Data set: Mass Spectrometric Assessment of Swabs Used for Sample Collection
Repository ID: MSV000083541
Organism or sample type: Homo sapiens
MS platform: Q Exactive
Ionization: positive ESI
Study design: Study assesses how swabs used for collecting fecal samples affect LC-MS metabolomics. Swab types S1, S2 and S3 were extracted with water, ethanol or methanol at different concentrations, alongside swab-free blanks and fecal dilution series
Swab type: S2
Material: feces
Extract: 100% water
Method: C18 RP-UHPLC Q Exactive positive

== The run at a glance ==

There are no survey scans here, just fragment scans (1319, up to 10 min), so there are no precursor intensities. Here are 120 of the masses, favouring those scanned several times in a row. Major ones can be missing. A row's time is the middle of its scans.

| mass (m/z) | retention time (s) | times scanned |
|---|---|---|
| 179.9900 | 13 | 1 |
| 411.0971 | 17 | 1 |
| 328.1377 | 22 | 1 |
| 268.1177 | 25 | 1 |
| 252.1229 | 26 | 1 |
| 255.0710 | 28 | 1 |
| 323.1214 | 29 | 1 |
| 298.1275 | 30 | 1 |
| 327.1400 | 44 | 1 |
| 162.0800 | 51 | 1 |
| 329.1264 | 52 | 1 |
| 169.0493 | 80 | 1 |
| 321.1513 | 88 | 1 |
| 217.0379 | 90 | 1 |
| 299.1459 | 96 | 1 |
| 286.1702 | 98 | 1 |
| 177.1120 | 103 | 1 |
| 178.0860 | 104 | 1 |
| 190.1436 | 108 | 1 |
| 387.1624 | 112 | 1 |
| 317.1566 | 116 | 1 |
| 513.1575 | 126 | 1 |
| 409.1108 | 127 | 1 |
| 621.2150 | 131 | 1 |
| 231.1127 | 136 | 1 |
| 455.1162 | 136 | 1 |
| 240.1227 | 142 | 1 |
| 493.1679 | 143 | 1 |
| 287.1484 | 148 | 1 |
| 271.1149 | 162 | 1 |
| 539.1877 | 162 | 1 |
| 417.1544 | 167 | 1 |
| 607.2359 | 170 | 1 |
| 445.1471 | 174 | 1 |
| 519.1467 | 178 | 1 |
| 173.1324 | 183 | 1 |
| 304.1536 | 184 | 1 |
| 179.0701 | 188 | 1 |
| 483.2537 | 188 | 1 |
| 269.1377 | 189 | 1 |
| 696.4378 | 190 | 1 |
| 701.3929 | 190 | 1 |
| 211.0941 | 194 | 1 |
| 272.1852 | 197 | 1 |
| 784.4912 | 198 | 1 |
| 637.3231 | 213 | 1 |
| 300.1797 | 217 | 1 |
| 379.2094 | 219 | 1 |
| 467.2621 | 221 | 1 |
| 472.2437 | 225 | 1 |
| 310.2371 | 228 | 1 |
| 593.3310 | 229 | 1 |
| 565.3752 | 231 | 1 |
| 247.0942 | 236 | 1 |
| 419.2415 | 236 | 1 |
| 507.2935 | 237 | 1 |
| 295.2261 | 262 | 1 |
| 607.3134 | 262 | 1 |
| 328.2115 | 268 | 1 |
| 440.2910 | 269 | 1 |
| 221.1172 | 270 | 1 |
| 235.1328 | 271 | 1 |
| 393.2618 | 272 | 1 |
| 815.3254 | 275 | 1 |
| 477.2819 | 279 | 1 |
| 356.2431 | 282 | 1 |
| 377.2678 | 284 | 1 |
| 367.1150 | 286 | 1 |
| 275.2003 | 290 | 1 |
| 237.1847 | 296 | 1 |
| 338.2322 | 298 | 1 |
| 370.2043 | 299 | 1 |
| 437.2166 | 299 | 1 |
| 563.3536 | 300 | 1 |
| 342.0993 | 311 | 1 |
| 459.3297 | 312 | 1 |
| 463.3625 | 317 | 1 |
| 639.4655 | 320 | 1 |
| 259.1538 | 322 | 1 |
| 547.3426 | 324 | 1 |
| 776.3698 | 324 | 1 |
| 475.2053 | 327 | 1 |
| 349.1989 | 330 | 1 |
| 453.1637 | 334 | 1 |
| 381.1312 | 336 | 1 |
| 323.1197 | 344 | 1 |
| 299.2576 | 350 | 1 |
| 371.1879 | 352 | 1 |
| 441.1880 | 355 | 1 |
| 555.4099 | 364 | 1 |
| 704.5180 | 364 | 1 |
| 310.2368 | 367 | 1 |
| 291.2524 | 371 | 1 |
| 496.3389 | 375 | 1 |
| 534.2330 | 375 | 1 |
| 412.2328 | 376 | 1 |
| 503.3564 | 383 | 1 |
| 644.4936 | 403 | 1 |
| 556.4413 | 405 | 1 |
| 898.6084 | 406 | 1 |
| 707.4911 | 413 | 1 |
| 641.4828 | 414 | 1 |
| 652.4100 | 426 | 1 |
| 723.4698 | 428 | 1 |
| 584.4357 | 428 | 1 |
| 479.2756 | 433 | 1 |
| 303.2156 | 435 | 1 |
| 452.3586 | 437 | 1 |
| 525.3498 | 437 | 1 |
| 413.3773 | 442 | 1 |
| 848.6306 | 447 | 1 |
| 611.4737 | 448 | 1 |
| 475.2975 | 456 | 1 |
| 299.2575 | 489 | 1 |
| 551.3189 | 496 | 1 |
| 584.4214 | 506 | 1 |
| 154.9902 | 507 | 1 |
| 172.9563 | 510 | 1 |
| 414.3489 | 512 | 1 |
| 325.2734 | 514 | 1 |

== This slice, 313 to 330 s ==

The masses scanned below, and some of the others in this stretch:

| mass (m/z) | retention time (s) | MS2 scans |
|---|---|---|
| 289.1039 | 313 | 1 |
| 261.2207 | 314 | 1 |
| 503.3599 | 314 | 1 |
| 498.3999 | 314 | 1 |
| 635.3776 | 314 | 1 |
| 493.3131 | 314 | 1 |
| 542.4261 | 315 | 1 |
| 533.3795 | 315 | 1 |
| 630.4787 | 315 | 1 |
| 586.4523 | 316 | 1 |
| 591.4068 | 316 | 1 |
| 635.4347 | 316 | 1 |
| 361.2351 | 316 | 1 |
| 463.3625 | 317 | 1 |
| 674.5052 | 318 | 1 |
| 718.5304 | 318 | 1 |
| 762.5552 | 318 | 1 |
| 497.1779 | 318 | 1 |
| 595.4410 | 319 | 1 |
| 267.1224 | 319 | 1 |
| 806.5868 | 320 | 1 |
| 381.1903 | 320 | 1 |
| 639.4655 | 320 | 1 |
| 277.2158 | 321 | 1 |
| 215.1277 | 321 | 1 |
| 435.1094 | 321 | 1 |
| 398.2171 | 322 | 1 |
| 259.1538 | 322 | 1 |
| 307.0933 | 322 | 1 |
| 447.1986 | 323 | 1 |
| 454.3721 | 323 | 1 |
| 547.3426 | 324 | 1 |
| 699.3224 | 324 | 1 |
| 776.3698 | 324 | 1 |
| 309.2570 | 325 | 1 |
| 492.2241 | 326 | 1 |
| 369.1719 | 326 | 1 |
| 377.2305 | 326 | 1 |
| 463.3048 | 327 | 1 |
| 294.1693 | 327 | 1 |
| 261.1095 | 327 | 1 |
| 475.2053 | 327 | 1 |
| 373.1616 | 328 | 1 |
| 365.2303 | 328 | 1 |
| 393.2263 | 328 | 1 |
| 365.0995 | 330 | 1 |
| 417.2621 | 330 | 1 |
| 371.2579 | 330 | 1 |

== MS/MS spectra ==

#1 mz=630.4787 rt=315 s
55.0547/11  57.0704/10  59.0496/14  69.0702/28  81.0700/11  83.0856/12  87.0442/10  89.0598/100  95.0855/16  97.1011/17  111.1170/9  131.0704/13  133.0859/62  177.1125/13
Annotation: Ion C31H68NO11+, likely [M+NH4]+ of C31H64O11; structure open. Confidence 0.96.
Peak assignments: 177.1125 C8H17O4+; 133.0859 C6H13O3+; 131.0704 C6H11O3+; 111.1170 C8H15+; 97.1011 C7H13+; 95.0855 C7H11+; 89.0598 C4H9O2+; 87.0442 C4H7O2+; 83.0856 C6H11+; 81.0700 C6H9+; 69.0702 C5H9+; 59.0496 C3H7O+; 57.0704 C4H9+; 55.0547 C4H7+
Chance of each structure for C31H64O11 [M+NH4]+: CCCCCCCCCCCC(O)COCCOCCOCCOCCOCCOCCOCCOCCOCCO (in silico) (0.07); CCCCCCCCCCCOCCOCCOCCOCCOCCOCCOCCOCCOCCOCCO (0.03); none of these (0.90)

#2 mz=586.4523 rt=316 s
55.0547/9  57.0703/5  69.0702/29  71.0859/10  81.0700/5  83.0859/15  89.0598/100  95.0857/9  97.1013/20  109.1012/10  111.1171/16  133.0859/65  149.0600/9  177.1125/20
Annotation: Ion C29H64NO10+, likely [M+NH4]+ of C29H60O10; structure open. Confidence 0.99.
Peak assignments: 177.1125 C8H17O4+; 149.0600 C9H9O2+; 133.0859 C6H13O3+; 111.1171 C8H15+; 109.1012 C8H13+; 97.1013 C7H13+; 95.0857 C7H11+; 89.0598 C4H9O2+; 83.0859 C6H11+; 81.0700 C6H9+; 71.0859 C5H11+; 69.0702 C5H9+; 57.0703 C4H9+; 55.0547 C4H7+
Chance of each structure for C29H60O10 [M+NH4]+: CCCCCCCCCCCC(O)COCCOCCOCCOCCOCCOCCOCCOCCO (in silico) (0.11); CCCCCCCCCCCOCCOCCOCCOCCOCCOCCOCCOCCOCCO (0.05); none of these (0.84)

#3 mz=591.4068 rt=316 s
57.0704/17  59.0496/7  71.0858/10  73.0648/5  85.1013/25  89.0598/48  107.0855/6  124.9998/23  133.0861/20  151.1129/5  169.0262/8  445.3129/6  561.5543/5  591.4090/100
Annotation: Comes out with scan 2, and the two masses fit one molecule, C29H60O10, as [M+NH4]+ there and [M+Na]+ here. [M+Na]+ of C29H60O10; a weak lead is CCCCCCCCCCCOCCOCCOCCOCCOCCOCCOCCOCCOCCO or something close to it. Another ion of the same compound would help confirm this. Confidence 0.52.
Peak assignments: 591.4090 C29H60NaO10+ (precursor); 445.3129 C22H46NaO7+; 133.0861 C6H13O3+; 107.0855 C8H11+; 89.0598 C4H9O2+; 85.1013 C6H13+; 73.0648 C4H9O+; 71.0858 C5H11+; 59.0496 C3H7O+; 57.0704 C4H9+

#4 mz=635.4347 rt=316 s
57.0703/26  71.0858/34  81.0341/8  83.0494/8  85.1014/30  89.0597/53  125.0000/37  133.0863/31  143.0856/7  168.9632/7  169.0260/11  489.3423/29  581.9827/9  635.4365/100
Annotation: Appears at about the same time as scan 1, and together they fit one molecule, C31H64O11, as [M+NH4]+ there and [M+Na]+ here. [M+Na]+ of C31H64O11; a weak lead is CCCCCCCCCCCOCCOCCOCCOCCOCCOCCOCCOCCOCCOCCO or something close to it. Another ion of the same compound would help confirm this. Confidence 0.51.
Peak assignments: 635.4365 C31H64NaO11+ (precursor); 489.3423 C24H50NaO8+; 143.0856 C11H11+; 133.0863 C6H13O3+; 89.0597 C4H9O2+; 85.1014 C6H13+; 83.0494 C5H7O+; 81.0341 C5H5O+; 71.0858 C5H11+; 57.0703 C4H9+

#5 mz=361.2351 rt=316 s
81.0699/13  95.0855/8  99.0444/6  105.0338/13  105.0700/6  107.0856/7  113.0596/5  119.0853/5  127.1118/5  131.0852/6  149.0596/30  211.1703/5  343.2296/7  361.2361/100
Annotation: Tentative composition C22H33O4+. This scan alone may not settle the call. Confidence 0.76.
Peak assignments: 361.2361 C22H33O4+ (precursor); 211.1703 C13H23O2+; 149.0596 C9H9O2+; 131.0852 C10H11+; 127.1118 C8H15O+; 119.0853 C9H11+; 113.0596 C6H9O2+; 107.0856 C8H11+; 105.0700 C8H9+; 105.0338 C7H5O+; 99.0444 C5H7O2+; 95.0855 C7H11+; 81.0699 C6H9+

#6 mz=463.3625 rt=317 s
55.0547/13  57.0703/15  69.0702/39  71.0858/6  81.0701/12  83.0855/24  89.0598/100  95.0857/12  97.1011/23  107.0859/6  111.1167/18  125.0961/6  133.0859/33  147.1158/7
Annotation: Ranked ion formulas (unconfirmed): C25H51O7+, score 0.78. The first would be C25H50O7 as [M+H]+. If C25H51O7+: assigned ions: 125.0961 C8H13O+, 111.1167 C8H15+, 107.0859 C8H11+, 97.1011 C7H13+, 95.0857 C7H11+, 83.0855 C6H11+, 81.0701 C6H9+, 71.0858 C5H11+, 69.0702 C5H9+, 57.0703 C4H9+, 55.0547 C4H7+. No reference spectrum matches.

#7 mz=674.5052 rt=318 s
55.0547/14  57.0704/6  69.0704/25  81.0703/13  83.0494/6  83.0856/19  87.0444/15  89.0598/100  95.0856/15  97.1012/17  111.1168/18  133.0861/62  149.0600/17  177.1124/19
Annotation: [M+NH4]+ of C33H68O12; a weak lead is CCCCCCCCCCCOCCOCCOCCOCCOCCOCCOCCOCCOCCOCCOCCO or something close to it. Confidence 0.51.
Peak assignments: 177.1124 C8H17O4+; 149.0600 C9H9O2+; 133.0861 C6H13O3+; 111.1168 C8H15+; 97.1012 C7H13+; 95.0856 C7H11+; 89.0598 C4H9O2+; 87.0444 C4H7O2+; 83.0856 C6H11+; 83.0494 C5H7O+; 81.0703 C6H9+; 69.0704 C5H9+; 57.0704 C4H9+; 55.0547 C4H7+

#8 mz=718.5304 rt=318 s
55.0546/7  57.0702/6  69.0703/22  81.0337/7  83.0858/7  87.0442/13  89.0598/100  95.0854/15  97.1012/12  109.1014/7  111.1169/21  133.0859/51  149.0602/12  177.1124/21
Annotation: [M+NH4]+ of C35H72O13; a weak lead is CCCCCCCCCCCOCCOCCOCCOCCOCCOCCOCCOCCOCCOCCOCCOCCO or something close to it. Confidence 0.52.
Peak assignments: 177.1124 C8H17O4+; 149.0602 C9H9O2+; 133.0859 C6H13O3+; 111.1169 C8H15+; 109.1014 C8H13+; 97.1012 C7H13+; 95.0854 C7H11+; 89.0598 C4H9O2+; 87.0442 C4H7O2+; 83.0858 C6H11+; 81.0337 C5H5O+; 69.0703 C5H9+; 57.0702 C4H9+; 55.0546 C4H7+
Chance of each structure for C35H72O13 [M+NH4]+: CCCCCCCCCCCOCCOCCOCCOCCOCCOCCOCCOCCOCCOCCOCCOCCO (0.24); none of these (0.76)

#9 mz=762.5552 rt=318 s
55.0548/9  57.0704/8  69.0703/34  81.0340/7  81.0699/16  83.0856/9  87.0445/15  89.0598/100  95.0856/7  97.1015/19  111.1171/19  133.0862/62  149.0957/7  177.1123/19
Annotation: Tentative composition C37H80NO14+. Confidence 0.67.
Peak assignments: 177.1123 C8H17O4+; 149.0957 C10H13O+; 133.0862 C6H13O3+; 111.1171 C8H15+; 97.1015 C7H13+; 95.0856 C7H11+; 89.0598 C4H9O2+; 87.0445 C4H7O2+; 83.0856 C6H11+; 81.0699 C6H9+; 81.0340 C5H5O+; 69.0703 C5H9+; 57.0704 C4H9+; 55.0548 C4H7+

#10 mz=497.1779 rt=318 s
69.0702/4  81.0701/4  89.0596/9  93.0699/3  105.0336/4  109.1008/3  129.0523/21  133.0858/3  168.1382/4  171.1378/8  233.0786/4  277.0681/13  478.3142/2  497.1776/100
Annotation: Tentative composition C25H30NaO9+. This scan alone may not settle the call. Confidence 0.87.
Peak assignments: 497.1776 C25H30NaO9+ (precursor); 277.0681 C12H14NaO6+; 233.0786 C11H14NaO4+; 171.1378 C10H19O2+; 133.0858 C6H13O3+; 129.0523 C4H10NaO3+; 109.1008 C8H13+; 105.0336 C7H5O+; 93.0699 C7H9+; 89.0596 C4H9O2+; 81.0701 C6H9+; 69.0702 C5H9+

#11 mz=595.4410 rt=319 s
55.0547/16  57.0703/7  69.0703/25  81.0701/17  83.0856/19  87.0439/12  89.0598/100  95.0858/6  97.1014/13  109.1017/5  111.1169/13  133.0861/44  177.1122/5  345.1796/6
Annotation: Elutes with scan 1, and the two masses fit one molecule, C31H64O11, as [M+NH4]+ there and [M+H-H2O]+ here. The ion is then C31H63O10+.
Peak assignments: 177.1122 C8H17O4+; 133.0861 C6H13O3+; 111.1169 C8H15+; 109.1017 C8H13+; 97.1014 C7H13+; 95.0858 C7H11+; 89.0598 C4H9O2+; 87.0439 C4H7O2+; 83.0856 C6H11+; 81.0701 C6H9+; 69.0703 C5H9+; 57.0703 C4H9+; 55.0547 C4H7+

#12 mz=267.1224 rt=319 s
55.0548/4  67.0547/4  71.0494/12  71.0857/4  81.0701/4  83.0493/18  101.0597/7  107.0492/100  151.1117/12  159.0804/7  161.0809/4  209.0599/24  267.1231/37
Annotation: The ion is C14H19O5+. Confidence 0.99.
Peak assignments: 267.1231 C14H19O5+ (precursor); 161.0809 C7H13O4+; 159.0804 C11H11O+; 151.1117 C10H15O+; 107.0492 C7H7O+; 101.0597 C5H9O2+; 83.0493 C5H7O+; 81.0701 C6H9+; 71.0857 C5H11+; 71.0494 C4H7O+; 67.0547 C5H7+; 55.0548 C4H7+

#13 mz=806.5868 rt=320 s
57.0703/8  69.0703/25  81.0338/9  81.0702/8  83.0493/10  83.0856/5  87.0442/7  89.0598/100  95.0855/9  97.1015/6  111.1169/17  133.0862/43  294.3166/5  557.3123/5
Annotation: Fragments with one fitting formula: 133.0862 C6H13O3+, 111.1169 C8H15+, 97.1015 C7H13+, 95.0855 C7H11+, 89.0598 C4H9O2+, 87.0442 C4H7O2+, 83.0856 C6H11+, 83.0493 C5H7O+, 81.0702 C6H9+, 81.0338 C5H5O+, 69.0703 C5H9+, 57.0703 C4H9+. Often a marker: 133.0862 (polyethylene glycol unit), 89.0598 (polyethylene glycol unit); isomers are possible. No confident formula. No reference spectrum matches.

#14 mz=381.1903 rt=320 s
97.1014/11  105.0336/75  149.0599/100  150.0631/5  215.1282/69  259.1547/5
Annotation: Ion C20H29O7+, likely [M+H]+ of C20H28O7; structure open. Confidence 0.96. Class: Benzene and substituted derivatives.
Peak assignments: 259.1547 C13H23O5+; 215.1282 C11H19O4+; 149.0599 C9H9O2+; 105.0336 C7H5O+; 97.1014 C7H13+
Chance of each structure for C20H28O7 [M+H]+: O=C(O)CCCCCCCC(=O)OCCOCCOC(=O)c1ccccc1 (in silico) (0.20); none of these (0.80)

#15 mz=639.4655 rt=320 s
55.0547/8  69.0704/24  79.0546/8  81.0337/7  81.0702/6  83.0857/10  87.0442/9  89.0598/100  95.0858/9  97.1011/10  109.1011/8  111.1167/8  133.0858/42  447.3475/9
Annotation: Tentative composition C33H67O11+. Confidence 0.66.
Peak assignments: 133.0858 C6H13O3+; 111.1167 C8H15+; 109.1011 C8H13+; 97.1011 C7H13+; 95.0858 C7H11+; 89.0598 C4H9O2+; 87.0442 C4H7O2+; 83.0857 C6H11+; 81.0702 C6H9+; 81.0337 C5H5O+; 79.0546 C6H7+; 69.0704 C5H9+; 55.0547 C4H7+

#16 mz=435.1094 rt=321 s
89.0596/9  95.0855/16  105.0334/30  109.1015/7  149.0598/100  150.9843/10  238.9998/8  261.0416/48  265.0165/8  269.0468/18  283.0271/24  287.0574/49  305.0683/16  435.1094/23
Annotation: [M+Na]+ of C20H17F5N2O2; a weak lead is cyflufenamid, O=C(Cc1ccccc1)NC(=NOCC1CC1)c1c(C(F)(F)F)ccc(F)c1F or something close to it. This scan alone may not settle the call. Confidence 0.69.
Peak assignments: 435.1094 C20H17F5N2NaO2+ (precursor); 287.0574 C11H9F5N2Na+; 283.0271 C11H5F5N2Na+; 261.0416 C9H7F5N2Na+; 149.0598 C9H9O2+; 109.1015 C8H13+; 105.0334 C7H5O+; 95.0855 C7H11+
Chance of each structure for C20H17F5N2O2 [M+Na]+: cyflufenamid, O=C(Cc1ccccc1)NC(=NOCC1CC1)c1c(C(F)(F)F)ccc(F)c1F (0.32); none of these (0.68)

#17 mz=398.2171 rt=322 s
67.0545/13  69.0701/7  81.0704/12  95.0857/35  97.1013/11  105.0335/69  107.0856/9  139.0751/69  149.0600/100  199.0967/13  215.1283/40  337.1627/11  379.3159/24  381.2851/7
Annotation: Elutes with scan 14, and the two masses fit one molecule, C20H28O7, as [M+H]+ there and [M+NH4]+ here. The ion is then C20H32NO7+.
Peak assignments: 215.1283 C11H19O4+; 199.0967 C10H15O4+; 149.0600 C9H9O2+; 139.0751 C8H11O2+; 107.0856 C8H11+; 105.0335 C7H5O+; 97.1013 C7H13+; 95.0857 C7H11+; 81.0704 C6H9+; 69.0701 C5H9+; 67.0545 C5H7+

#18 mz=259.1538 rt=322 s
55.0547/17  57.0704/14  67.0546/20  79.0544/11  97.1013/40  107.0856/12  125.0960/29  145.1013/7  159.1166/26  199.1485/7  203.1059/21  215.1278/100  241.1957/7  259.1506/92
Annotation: Mass differences fit C6H10O5 to 97.1013. Ranked ion formulas (unconfirmed): C13H23O5+, score 0.86. The first would be C13H22O5 as [M+H]+. If C13H23O5+: fragments: 215.1278 C11H19O4+, 159.1166 C12H15+, 145.1013 C11H13+, 125.0960 C8H13O+, 107.0856 C8H11+, 97.1013 C7H13+, 79.0544 C6H7+, 67.0546 C5H7+, 57.0704 C4H9+, 55.0547 C4H7+. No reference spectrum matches.

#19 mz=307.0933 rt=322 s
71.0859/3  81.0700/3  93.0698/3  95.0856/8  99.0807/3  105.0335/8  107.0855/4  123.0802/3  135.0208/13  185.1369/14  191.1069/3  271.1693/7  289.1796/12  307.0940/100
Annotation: Tentative composition C17H16NaO4+. Confidence 0.68.
Peak assignments: 307.0940 C17H16NaO4+ (precursor); 123.0802 C8H11O+; 107.0855 C8H11+; 105.0335 C7H5O+; 99.0807 C6H11O+; 95.0856 C7H11+; 93.0698 C7H9+; 81.0700 C6H9+; 71.0859 C5H11+

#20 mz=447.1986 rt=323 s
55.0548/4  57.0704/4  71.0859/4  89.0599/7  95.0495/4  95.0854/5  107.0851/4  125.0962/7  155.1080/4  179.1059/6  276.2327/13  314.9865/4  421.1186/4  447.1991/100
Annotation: Tentative composition C22H32NaO8+. Confidence 0.61.
Peak assignments: 447.1991 C22H32NaO8+ (precursor); 179.1059 C11H15O2+; 125.0962 C8H13O+; 107.0851 C8H11+; 95.0854 C7H11+; 95.0495 C6H7O+; 89.0599 C4H9O2+; 71.0859 C5H11+; 57.0704 C4H9+; 55.0548 C4H7+

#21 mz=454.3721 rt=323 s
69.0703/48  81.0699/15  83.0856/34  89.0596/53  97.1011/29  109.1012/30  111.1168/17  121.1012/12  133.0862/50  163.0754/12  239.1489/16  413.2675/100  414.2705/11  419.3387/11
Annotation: Tentative composition C23H52NO7+. Confidence 0.83.
Peak assignments: 419.3387 C23H47O6+; 239.1489 C10H23O6+; 163.0754 C10H11O2+; 133.0862 C6H13O3+; 121.1012 C9H13+; 111.1168 C8H15+; 109.1012 C8H13+; 97.1011 C7H13+; 89.0596 C4H9O2+; 83.0856 C6H11+; 81.0699 C6H9+; 69.0703 C5H9+

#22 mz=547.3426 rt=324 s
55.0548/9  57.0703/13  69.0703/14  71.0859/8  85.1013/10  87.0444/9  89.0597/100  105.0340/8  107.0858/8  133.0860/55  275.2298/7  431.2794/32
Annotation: Fragments with one fitting formula: 133.0860 C6H13O3+, 107.0858 C8H11+, 89.0597 C4H9O2+, 87.0444 C4H7O2+, 85.1013 C6H13+, 71.0859 C5H11+, 69.0703 C5H9+, 57.0703 C4H9+, 55.0548 C4H7+. Often a marker: 133.0860 (polyethylene glycol unit), 89.0597 (polyethylene glycol unit); isomers are possible. No confident formula. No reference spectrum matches.

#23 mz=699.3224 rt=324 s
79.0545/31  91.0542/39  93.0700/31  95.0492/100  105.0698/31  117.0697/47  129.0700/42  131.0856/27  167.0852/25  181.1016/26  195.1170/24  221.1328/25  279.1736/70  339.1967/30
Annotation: Tentative composition C34H51O15+. Confidence 0.78.
Peak assignments: 339.1967 C22H27O3+; 279.1736 C20H23O+; 221.1328 C17H17+; 195.1170 C15H15+; 181.1016 C14H13+; 167.0852 C13H11+; 131.0856 C10H11+; 129.0700 C10H9+; 117.0697 C9H9+; 105.0698 C8H9+; 95.0492 C6H7O+; 93.0700 C7H9+; 91.0542 C7H7+; 79.0545 C6H7+

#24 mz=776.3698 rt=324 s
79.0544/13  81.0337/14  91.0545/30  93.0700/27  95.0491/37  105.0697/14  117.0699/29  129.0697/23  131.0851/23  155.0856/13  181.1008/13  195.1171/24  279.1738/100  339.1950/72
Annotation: Ion C36H58NO17+, likely [M+NH4]+ of C36H54O17; structure open. Confidence 0.83.
Peak assignments: 339.1950 C22H27O3+; 279.1738 C20H23O+; 195.1171 C15H15+; 181.1008 C14H13+; 155.0856 C12H11+; 131.0851 C10H11+; 129.0697 C10H9+; 117.0699 C9H9+; 105.0697 C8H9+; 95.0491 C6H7O+; 93.0700 C7H9+; 91.0545 C7H7+; 81.0337 C5H5O+; 79.0544 C6H7+

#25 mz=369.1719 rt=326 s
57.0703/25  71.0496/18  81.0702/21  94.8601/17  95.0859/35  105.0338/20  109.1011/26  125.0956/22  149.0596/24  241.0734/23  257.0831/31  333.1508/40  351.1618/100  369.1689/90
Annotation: Best formula C20H21FN4O2 as [M+H]+; not identified further.
Peak assignments: 369.1689 C20H22FN4O2+ (precursor); 351.1618 C20H20FN4O+; 333.1508 C20H18FN4+; 257.0831 C13H10FN4O+; 149.0596 C9H9O2+; 125.0956 C8H13O+; 109.1011 C8H13+; 95.0859 C7H11+; 81.0702 C6H9+; 71.0496 C4H7O+; 57.0703 C4H9+

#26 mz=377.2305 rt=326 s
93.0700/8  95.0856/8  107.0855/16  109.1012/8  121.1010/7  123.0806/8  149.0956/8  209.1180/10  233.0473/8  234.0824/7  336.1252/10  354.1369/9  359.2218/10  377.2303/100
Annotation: Ion C22H33O5+, likely [M+H]+ of C22H32O5; structure open. This scan alone may not settle the call. Confidence 0.75.
Peak assignments: 377.2303 C22H33O5+ (precursor); 359.2218 C22H31O4+; 209.1180 C12H17O3+; 149.0956 C10H13O+; 123.0806 C8H11O+; 121.1010 C9H13+; 109.1012 C8H13+; 107.0855 C8H11+; 95.0856 C7H11+; 93.0700 C7H9+

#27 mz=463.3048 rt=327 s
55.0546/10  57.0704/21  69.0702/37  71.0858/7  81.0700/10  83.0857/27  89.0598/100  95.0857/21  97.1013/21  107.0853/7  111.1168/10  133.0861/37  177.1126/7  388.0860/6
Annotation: Tentative composition C27H43O6+. Confidence 0.63.
Peak assignments: 111.1168 C8H15+; 107.0853 C8H11+; 97.1013 C7H13+; 95.0857 C7H11+; 83.0857 C6H11+; 81.0700 C6H9+; 71.0858 C5H11+; 69.0702 C5H9+; 57.0704 C4H9+; 55.0546 C4H7+

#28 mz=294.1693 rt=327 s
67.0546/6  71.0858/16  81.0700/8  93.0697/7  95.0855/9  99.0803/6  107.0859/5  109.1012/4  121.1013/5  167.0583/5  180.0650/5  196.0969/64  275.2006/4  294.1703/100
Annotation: Tentative composition C16H24NO4+. Confidence 0.77.
Peak assignments: 294.1703 C16H24NO4+ (precursor); 196.0969 C10H14NO3+; 180.0650 C9H10NO3+; 121.1013 C9H13+; 109.1012 C8H13+; 107.0859 C8H11+; 99.0803 C6H11O+; 95.0855 C7H11+; 93.0697 C7H9+; 81.0700 C6H9+; 71.0858 C5H11+; 67.0546 C5H7+

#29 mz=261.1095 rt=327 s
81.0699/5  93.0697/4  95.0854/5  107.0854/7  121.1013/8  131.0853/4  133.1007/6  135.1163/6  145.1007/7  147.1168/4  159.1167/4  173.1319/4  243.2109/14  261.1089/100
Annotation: Ion C13H18NaO4+, likely [M+Na]+ of C13H18O4; structure open. Confidence 0.76.
Peak assignments: 261.1089 C13H18NaO4+ (precursor); 159.1167 C12H15+; 147.1168 C11H15+; 145.1007 C11H13+; 135.1163 C10H15+; 133.1007 C10H13+; 131.0853 C10H11+; 121.1013 C9H13+; 107.0854 C8H11+; 95.0854 C7H11+; 93.0697 C7H9+; 81.0699 C6H9+

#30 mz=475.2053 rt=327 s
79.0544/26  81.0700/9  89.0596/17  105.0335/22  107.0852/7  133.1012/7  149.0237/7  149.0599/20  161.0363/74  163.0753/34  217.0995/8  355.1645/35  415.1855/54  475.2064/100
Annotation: Mass differences fit C2H4O2 to 415.1855. Fragments with one fitting formula: 133.1012 C10H13+, 107.0852 C8H11+, 89.0596 C4H9O2+, 81.0700 C6H9+, 79.0544 C6H7+. Often a marker: 89.0596 (polyethylene glycol unit); isomers are possible. No confident formula. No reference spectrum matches.

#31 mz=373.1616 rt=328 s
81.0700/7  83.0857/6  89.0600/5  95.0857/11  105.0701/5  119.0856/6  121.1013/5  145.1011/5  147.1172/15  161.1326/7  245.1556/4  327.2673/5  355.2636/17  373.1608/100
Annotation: Tentative composition C19H26NaO6+. Confidence 0.61.
Peak assignments: 373.1608 C19H26NaO6+ (precursor); 161.1326 C12H17+; 147.1172 C11H15+; 145.1011 C11H13+; 121.1013 C9H13+; 119.0856 C9H11+; 105.0701 C8H9+; 95.0857 C7H11+; 89.0600 C4H9O2+; 83.0857 C6H11+; 81.0700 C6H9+

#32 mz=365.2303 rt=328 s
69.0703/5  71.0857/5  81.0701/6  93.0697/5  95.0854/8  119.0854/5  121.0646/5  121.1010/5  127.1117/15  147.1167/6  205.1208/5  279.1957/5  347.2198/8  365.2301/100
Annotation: Tentative composition C21H33O5+. This scan alone may not settle the call. Confidence 0.83.
Peak assignments: 365.2301 C21H33O5+ (precursor); 279.1957 C17H27O3+; 147.1167 C11H15+; 127.1117 C8H15O+; 121.1010 C9H13+; 121.0646 C8H9O+; 119.0854 C9H11+; 95.0854 C7H11+; 93.0697 C7H9+; 81.0701 C6H9+; 71.0857 C5H11+; 69.0703 C5H9+

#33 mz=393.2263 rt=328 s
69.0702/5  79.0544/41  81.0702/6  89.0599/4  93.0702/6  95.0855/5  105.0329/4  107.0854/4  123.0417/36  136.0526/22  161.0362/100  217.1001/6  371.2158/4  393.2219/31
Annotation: Tentative composition C22H33O6+. This scan alone may not settle the call. Some main peaks are unassigned, so the spectrum may be mixed.

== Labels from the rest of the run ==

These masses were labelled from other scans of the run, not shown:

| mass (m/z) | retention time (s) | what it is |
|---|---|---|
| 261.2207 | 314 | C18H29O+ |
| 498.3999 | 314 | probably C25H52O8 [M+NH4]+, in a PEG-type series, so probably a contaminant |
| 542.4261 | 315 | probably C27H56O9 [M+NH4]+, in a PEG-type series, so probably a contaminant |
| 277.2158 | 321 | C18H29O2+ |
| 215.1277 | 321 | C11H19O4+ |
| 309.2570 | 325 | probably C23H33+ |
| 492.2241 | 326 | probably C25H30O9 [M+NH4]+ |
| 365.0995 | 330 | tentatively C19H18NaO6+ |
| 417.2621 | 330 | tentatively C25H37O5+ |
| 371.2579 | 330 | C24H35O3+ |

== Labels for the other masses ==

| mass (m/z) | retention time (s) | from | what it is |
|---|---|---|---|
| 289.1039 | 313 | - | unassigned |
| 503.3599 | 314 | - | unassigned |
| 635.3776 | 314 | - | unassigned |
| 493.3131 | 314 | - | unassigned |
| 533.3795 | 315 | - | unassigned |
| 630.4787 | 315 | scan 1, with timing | probably [M+NH4]+ of the molecule that gives 635.4347 (tentatively CCCCCCCCCCCOCCOCCOCCOCCOCCOCCOCCOCCOCCOCCO or an isomer), usually a lab contaminant |
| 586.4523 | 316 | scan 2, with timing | probably [M+NH4]+ of the molecule that gives 591.4068 (tentatively CCCCCCCCCCCOCCOCCOCCOCCOCCOCCOCCOCCOCCO or an isomer), usually a lab contaminant |
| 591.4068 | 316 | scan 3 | tentatively CCCCCCCCCCCOCCOCCOCCOCCOCCOCCOCCOCCOCCO or an isomer, C29H60O10 [M+Na]+, usually a lab contaminant |
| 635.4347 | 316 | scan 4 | tentatively CCCCCCCCCCCOCCOCCOCCOCCOCCOCCOCCOCCOCCOCCO or an isomer, C31H64O11 [M+Na]+, usually a lab contaminant |
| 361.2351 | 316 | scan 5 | tentatively C22H33O4+ |
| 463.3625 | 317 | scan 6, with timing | probably [M+H-H2O]+ of the molecule that gives 498.3999 (C25H52O8), in a PEG-type series, so probably a contaminant |
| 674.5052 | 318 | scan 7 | tentatively CCCCCCCCCCCOCCOCCOCCOCCOCCOCCOCCOCCOCCOCCOCCO or an isomer, C33H68O12 [M+NH4]+, usually a lab contaminant |
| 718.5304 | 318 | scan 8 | tentatively CCCCCCCCCCCOCCOCCOCCOCCOCCOCCOCCOCCOCCOCCOCCOCCO or an isomer, C35H72O13 [M+NH4]+, usually a lab contaminant |
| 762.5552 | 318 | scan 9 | tentatively C37H80NO14+, in a PEG-type series, so probably a contaminant |
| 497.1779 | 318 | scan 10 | tentatively C25H30NaO9+ |
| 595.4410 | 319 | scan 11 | tentatively C31H63O10+ |
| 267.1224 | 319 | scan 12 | C14H19O5+ |
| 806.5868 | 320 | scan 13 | unassigned |
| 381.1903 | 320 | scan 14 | probably C20H28O7 [M+H]+ |
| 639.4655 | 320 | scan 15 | tentatively C33H67O11+ |
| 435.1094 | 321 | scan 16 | tentatively cyflufenamid or an isomer, C20H17F5N2O2 [M+Na]+ |
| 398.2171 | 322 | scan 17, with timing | probably [M+NH4]+ of the molecule that gives 381.1903 (C20H28O7) |
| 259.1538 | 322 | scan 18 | unassigned |
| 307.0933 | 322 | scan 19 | tentatively C17H16NaO4+ |
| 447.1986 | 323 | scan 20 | tentatively C22H32NaO8+ |
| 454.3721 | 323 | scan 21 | tentatively C23H52NO7+, in a PEG-type series, so probably a contaminant |
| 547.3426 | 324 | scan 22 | unassigned |
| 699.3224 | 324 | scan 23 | tentatively C34H51O15+ |
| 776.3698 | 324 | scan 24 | probably C36H54O17 [M+NH4]+ |
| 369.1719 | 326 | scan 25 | probably C20H21FN4O2 [M+H]+ |
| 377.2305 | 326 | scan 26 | probably C22H32O5 [M+H]+ |
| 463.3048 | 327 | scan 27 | tentatively C27H43O6+ |
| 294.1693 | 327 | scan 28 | tentatively C16H24NO4+ |
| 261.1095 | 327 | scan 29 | probably C13H18O4 [M+Na]+ |
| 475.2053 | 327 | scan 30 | unassigned |
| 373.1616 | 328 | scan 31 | tentatively C19H26NaO6+ |
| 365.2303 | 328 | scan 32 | tentatively C21H33O5+ |
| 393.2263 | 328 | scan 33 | tentatively C22H33O6+ (the spectrum may be mixed) |

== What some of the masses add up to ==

- At 314 s, 2 masses probably come from one molecule, C25H52O8, in a PEG-type series, so probably a contaminant: 498.3999 [M+NH4]+ and 463.3625 [M+H-H2O]+.
- At 316 s, 2 masses probably come from one molecule, tentatively CCCCCCCCCCCOCCOCCOCCOCCOCCOCCOCCOCCOCCO or an isomer (C29H60O10), usually a lab contaminant: 591.4068 [M+Na]+ and 586.4523 [M+NH4]+.
- At 316 s, 2 masses probably come from one molecule, tentatively CCCCCCCCCCCOCCOCCOCCOCCOCCOCCOCCOCCOCCOCCO or an isomer (C31H64O11), usually a lab contaminant: 635.4347 [M+Na]+ and 630.4787 [M+NH4]+.
- At 320 s, 2 masses probably come from one molecule, C20H28O7: 381.1903 [M+H]+ and 398.2171 [M+NH4]+.